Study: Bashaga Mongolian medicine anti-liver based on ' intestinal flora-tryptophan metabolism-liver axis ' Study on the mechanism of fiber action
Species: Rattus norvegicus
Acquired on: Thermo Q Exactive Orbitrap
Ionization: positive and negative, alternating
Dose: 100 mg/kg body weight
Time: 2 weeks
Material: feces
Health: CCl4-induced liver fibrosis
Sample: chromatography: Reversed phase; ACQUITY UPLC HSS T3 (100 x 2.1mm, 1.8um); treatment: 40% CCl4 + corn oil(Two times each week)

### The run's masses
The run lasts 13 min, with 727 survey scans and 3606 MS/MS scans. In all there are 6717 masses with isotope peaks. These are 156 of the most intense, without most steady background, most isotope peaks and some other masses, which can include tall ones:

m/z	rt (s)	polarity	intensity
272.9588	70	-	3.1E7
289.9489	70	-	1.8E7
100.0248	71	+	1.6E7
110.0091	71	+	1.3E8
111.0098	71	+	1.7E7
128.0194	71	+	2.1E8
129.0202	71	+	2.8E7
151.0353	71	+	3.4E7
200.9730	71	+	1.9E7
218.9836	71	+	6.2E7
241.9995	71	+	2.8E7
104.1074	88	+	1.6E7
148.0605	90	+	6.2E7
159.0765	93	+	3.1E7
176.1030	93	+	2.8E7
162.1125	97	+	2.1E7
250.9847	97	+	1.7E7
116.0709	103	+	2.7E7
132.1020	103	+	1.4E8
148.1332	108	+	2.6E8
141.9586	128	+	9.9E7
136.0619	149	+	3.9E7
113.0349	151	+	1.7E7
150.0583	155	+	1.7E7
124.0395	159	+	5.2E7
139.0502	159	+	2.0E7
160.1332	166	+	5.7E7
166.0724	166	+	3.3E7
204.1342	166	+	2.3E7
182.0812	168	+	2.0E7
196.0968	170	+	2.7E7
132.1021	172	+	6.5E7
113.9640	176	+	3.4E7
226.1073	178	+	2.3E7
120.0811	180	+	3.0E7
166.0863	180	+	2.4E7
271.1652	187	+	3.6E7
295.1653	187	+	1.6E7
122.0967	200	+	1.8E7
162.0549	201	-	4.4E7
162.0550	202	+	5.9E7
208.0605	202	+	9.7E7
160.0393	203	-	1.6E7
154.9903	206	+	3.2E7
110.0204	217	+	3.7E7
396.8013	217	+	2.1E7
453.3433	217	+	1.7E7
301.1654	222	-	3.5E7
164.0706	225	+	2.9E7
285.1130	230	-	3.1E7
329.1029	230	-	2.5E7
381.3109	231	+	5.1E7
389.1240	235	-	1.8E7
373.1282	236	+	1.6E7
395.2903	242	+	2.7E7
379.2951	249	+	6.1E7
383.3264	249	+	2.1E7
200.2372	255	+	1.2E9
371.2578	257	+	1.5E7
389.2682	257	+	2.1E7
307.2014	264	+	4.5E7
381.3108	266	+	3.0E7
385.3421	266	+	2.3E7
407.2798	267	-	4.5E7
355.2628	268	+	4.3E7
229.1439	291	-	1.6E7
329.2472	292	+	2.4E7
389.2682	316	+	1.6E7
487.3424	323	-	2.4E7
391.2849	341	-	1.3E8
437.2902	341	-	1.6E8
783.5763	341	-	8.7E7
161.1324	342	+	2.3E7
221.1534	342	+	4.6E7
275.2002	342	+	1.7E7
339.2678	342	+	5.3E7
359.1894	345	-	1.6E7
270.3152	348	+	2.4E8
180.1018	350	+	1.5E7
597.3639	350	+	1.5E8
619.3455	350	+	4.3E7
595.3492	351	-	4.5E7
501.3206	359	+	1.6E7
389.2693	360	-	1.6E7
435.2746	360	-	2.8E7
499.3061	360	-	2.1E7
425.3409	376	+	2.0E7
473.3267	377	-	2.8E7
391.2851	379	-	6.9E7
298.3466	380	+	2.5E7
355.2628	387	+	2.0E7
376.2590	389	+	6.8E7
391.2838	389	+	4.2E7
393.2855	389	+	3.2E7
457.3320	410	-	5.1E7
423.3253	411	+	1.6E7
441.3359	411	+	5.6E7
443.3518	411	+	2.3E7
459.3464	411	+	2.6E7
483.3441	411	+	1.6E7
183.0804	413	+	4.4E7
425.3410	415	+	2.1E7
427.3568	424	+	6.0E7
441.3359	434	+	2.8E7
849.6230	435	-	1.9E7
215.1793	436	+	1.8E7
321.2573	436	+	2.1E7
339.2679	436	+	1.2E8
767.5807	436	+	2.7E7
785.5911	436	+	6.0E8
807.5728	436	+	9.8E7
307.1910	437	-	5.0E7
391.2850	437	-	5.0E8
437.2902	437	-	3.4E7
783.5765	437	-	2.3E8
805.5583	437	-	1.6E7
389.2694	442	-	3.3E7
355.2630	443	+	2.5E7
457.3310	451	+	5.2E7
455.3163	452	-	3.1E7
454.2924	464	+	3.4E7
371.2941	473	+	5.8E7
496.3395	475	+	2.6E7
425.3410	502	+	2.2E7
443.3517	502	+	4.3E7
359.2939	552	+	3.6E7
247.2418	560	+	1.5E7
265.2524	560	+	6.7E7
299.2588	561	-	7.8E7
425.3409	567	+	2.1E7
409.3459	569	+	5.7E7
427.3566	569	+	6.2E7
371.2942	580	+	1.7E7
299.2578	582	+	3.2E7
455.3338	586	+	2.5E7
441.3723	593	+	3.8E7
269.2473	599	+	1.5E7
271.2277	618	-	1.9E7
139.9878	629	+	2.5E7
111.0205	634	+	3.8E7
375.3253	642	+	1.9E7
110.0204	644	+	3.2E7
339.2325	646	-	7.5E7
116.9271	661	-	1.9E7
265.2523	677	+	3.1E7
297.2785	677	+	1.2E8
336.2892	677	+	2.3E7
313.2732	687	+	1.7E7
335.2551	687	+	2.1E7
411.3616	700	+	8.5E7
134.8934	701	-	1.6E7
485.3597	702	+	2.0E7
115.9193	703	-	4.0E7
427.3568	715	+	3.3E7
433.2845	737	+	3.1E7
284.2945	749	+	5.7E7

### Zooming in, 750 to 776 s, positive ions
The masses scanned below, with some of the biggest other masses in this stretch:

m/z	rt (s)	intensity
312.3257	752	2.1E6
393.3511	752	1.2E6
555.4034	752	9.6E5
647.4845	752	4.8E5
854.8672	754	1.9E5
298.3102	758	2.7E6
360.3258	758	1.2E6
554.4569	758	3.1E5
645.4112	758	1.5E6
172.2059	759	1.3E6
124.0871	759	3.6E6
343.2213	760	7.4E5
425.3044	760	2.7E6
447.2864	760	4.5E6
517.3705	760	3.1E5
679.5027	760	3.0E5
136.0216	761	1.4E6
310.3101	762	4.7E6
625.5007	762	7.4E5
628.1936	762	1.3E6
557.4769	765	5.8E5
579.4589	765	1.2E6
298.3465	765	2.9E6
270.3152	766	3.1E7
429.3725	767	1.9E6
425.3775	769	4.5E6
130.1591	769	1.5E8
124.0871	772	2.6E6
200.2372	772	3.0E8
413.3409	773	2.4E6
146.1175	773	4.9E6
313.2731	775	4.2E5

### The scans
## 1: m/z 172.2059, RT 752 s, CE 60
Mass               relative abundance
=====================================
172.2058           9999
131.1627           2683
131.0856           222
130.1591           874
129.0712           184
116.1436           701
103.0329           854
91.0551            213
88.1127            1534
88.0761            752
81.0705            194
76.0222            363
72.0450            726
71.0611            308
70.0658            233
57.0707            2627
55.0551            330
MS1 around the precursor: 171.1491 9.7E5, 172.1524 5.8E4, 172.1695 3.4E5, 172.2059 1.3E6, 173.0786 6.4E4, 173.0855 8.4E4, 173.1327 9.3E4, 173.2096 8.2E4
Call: Likely formula C11H25N ([M+H]+, ion C11H26N+). Class: Organonitrogen compounds.
Structure candidates for C11H25N [M+H]+, most likely first:
  0.40 Iproheptine, CC(C)CCCC(C)NC(C)C
  0.05 3-methyl-N-pentan-2-ylpentan-2-amine, CCCC(C)NC(C)C(C)CC
  0.03 undecan-1-amine, CCCCCCCCCCCN
  0.52 not listed
Peak formulas, by exact mass:
  55.0551 C4H7+
  57.0707 C4H9+
  88.1127 C5H14N+
  116.1436 C7H18N+
  130.1591 C8H20N+
  172.2058 C11H26N+ (precursor)

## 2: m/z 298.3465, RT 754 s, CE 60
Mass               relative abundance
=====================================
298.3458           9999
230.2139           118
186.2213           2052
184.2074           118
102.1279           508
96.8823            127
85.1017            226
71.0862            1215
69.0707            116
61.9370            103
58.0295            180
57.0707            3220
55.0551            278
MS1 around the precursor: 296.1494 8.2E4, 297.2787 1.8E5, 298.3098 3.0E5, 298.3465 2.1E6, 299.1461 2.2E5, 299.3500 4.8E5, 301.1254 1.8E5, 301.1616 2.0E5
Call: Small ions: 102.1279 C6H16N+, 85.1017 C6H13+, 71.0862 C5H11+. No formula scored well. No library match.

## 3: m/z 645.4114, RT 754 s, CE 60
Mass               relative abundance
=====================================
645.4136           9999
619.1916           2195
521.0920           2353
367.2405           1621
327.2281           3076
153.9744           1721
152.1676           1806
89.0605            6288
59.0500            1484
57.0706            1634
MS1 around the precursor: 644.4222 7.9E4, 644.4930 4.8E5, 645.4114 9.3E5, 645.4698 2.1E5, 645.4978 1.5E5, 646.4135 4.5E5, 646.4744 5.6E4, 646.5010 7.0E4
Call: Small ions: 89.0605 C4H9O2+, 57.0706 C4H9+. Possible markers: 89.0605 (polyethylene glycol unit). No formula scored well. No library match.

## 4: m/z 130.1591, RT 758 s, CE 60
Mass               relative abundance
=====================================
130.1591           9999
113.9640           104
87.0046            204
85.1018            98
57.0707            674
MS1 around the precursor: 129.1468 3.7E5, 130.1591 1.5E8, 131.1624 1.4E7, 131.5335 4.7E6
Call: Ion formula C8H20N+; adduct and structure open.
Peak formulas, by exact mass:
  57.0707 C4H9+
  85.1018 C6H13+
  130.1591 C8H20N+ (precursor)

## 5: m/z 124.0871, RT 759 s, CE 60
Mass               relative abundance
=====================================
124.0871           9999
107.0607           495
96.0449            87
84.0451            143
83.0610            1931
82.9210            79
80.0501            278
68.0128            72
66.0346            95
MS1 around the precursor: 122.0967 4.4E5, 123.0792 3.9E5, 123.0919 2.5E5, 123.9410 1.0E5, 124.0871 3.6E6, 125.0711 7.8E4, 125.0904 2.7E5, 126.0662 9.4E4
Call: Ion formula C6H10N3+; adduct and structure open. Class: Diazines.
Peak formulas, by exact mass:
  66.0346 C4H4N+
  80.0501 C5H6N+
  83.0610 C4H7N2+
  107.0607 C6H7N2+
  124.0871 C6H10N3+ (precursor)

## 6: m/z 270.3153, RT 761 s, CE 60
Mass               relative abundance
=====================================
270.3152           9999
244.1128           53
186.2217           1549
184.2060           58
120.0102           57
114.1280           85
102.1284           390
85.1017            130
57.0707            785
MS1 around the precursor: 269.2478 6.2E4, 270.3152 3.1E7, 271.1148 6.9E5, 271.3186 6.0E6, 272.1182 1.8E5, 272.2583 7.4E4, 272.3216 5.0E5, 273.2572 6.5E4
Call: Ion formula C18H40N+; adduct and structure open.
Peak formulas, by exact mass:
  57.0707 C4H9+
  85.1017 C6H13+
  102.1284 C6H16N+
  114.1280 C7H16N+
  186.2217 C12H28N+
  270.3152 C18H40N+ (precursor)

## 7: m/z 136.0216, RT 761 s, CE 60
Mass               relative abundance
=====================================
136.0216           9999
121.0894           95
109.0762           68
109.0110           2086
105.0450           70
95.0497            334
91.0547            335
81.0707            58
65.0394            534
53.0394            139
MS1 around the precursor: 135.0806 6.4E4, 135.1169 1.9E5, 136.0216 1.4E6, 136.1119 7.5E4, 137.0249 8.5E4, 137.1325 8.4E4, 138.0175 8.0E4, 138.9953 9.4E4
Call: Ion formula C7H6NS+; adduct and structure open.
Peak formulas, by exact mass:
  65.0394 C5H5+
  109.0110 C6H5S+
  136.0216 C7H6NS+ (precursor)

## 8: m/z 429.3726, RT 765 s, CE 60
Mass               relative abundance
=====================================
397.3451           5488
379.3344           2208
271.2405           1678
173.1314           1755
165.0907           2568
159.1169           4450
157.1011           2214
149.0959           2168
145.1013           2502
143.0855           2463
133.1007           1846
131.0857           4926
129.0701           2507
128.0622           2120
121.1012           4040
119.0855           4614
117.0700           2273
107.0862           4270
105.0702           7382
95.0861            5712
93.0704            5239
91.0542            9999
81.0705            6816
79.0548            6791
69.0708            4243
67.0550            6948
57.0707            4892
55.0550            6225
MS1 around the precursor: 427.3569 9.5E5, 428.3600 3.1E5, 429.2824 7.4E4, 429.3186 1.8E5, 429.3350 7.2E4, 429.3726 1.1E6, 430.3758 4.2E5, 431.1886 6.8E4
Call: Ion formula C29H49O2+; adduct and structure open.
Peak formulas, by exact mass:
  55.0550 C4H7+
  57.0707 C4H9+
  67.0550 C5H7+
  69.0708 C5H9+
  79.0548 C6H7+
  81.0705 C6H9+
  91.0542 C7H7+
  93.0704 C7H9+
  95.0861 C7H11+
  105.0702 C8H9+
  107.0862 C8H11+
  117.0700 C9H9+
  119.0855 C9H11+
  121.1012 C9H13+
  128.0622 C10H8+•
  129.0701 C10H9+
  131.0857 C10H11+
  133.1007 C10H13+
  143.0855 C11H11+
  145.1013 C11H13+
  149.0959 C10H13O+
  157.1011 C12H13+
  159.1169 C12H15+
  165.0907 C10H13O2+

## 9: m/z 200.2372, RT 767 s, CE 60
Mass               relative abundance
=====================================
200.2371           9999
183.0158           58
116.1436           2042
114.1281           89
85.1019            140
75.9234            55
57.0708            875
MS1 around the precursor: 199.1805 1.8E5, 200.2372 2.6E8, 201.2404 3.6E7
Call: Ion formula C13H30N+; adduct and structure open. Class: Organonitrogen compounds.
Peak formulas, by exact mass:
  57.0708 C4H9+
  85.1019 C6H13+
  114.1281 C7H16N+
  116.1436 C7H18N+
  200.2371 C13H30N+ (precursor)

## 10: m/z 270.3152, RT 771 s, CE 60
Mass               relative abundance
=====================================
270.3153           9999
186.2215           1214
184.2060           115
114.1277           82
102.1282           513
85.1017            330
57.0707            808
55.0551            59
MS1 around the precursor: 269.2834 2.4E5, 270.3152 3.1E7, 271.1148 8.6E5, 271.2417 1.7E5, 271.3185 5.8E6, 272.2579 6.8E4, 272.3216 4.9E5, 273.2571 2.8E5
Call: Ion formula C18H40N+; adduct and structure open. Class: Organonitrogen compounds.
Peak formulas, by exact mass:
  55.0551 C4H7+
  57.0707 C4H9+
  85.1017 C6H13+
  102.1282 C6H16N+
  114.1277 C7H16N+
  184.2060 C12H26N+
  186.2215 C12H28N+
  270.3153 C18H40N+ (precursor)

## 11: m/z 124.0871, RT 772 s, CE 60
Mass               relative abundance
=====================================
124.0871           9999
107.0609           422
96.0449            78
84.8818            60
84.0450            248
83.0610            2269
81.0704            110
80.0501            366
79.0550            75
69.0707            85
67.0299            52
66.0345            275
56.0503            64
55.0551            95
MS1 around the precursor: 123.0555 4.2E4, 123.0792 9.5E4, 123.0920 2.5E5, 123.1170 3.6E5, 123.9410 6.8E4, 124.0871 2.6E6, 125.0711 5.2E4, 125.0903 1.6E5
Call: Ion formula C6H10N3+; adduct and structure open.
Peak formulas, by exact mass:
  55.0551 C4H7+
  66.0345 C4H4N+
  80.0501 C5H6N+
  83.0610 C4H7N2+
  107.0609 C6H7N2+
  124.0871 C6H10N3+ (precursor)

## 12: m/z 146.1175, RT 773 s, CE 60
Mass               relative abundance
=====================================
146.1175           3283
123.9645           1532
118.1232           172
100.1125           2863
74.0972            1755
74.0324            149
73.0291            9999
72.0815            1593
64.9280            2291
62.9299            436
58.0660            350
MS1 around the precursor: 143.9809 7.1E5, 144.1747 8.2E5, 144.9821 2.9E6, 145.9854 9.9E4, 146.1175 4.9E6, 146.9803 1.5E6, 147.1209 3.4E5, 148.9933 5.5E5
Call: Ion formula C7H16NO2+; adduct and structure open.
Peak formulas, by exact mass:
  72.0815 C4H10N+
  73.0291 C3H5O2+
  74.0972 C4H12N+
  100.1125 C6H14N+
  146.1175 C7H16NO2+ (precursor)

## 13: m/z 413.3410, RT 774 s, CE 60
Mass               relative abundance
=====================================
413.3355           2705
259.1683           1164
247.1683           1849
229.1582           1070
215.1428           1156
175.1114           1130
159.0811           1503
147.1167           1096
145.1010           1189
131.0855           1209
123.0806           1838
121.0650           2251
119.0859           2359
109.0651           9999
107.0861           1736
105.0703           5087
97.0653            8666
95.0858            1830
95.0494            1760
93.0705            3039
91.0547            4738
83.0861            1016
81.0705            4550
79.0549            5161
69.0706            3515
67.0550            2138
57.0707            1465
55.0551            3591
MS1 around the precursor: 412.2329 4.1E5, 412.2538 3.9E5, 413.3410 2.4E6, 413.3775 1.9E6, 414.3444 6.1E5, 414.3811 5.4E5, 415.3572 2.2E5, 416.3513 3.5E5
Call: Likely formula C28H44O2 ([M+H]+, ion C28H45O2+).
Structure candidates for C28H44O2 [M+H]+, most likely first:
  0.09 C=C(CCC(C)C1CCC2C3CCC4=CC(=O)CCC4(C)C3CC(O)C12C)C(C)C (in silico)
  0.03 CC(C)C(C)C=CC(C)C1CCC2C3CC=C4CC(=O)CCC4(C)C3C(O)CC12C (in silico)
  0.88 not listed
Peak formulas, by exact mass:
  55.0551 C4H7+
  57.0707 C4H9+
  67.0550 C5H7+
  69.0706 C5H9+
  79.0549 C6H7+
  81.0705 C6H9+
  83.0861 C6H11+
  91.0547 C7H7+
  93.0705 C7H9+
  95.0494 C6H7O+
  95.0858 C7H11+
  97.0653 C6H9O+
  105.0703 C8H9+
  107.0861 C8H11+
  109.0651 C7H9O+
  119.0859 C9H11+
  121.0650 C8H9O+
  123.0806 C8H11O+
  131.0855 C10H11+
  145.1010 C11H13+
  147.1167 C11H15+
  159.0811 C11H11O+

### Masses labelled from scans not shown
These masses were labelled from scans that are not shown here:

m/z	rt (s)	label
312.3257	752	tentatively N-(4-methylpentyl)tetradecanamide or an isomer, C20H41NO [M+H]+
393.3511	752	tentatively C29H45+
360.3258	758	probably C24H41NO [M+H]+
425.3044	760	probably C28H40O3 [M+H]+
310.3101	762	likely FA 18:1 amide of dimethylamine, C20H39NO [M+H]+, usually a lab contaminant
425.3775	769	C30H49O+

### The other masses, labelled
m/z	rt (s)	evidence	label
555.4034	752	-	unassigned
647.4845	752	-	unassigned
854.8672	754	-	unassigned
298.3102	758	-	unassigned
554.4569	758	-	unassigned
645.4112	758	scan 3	unassigned
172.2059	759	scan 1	probably C11H25N [M+H]+
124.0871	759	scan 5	C6H10N3+
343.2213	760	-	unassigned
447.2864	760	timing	probably [M+Na]+ of the molecule that gives 425.3044 (C28H40O3)
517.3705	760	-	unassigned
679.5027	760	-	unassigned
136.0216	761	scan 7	C7H6NS+
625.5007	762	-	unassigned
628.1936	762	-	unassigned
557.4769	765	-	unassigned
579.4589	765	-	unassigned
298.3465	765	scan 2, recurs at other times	unassigned (perhaps background, or a peak's tail)
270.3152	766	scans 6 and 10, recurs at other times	C18H40N+ (perhaps background, or a peak's tail)
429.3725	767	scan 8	C29H49O2+
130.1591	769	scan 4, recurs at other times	C8H20N+ (perhaps background, or a peak's tail)
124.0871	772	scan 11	C6H10N3+
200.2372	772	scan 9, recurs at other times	C13H30N+ (perhaps background, or a peak's tail)
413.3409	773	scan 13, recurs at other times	probably C28H44O2 [M+H]+ (perhaps background, or a peak's tail)
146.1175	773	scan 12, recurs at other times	C7H16NO2+ (perhaps background, or a peak's tail)
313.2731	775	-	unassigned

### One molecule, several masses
- At 760 s, 2 masses probably come from one molecule, C28H40O3: 425.3044 [M+H]+ and 447.2864 [M+Na]+.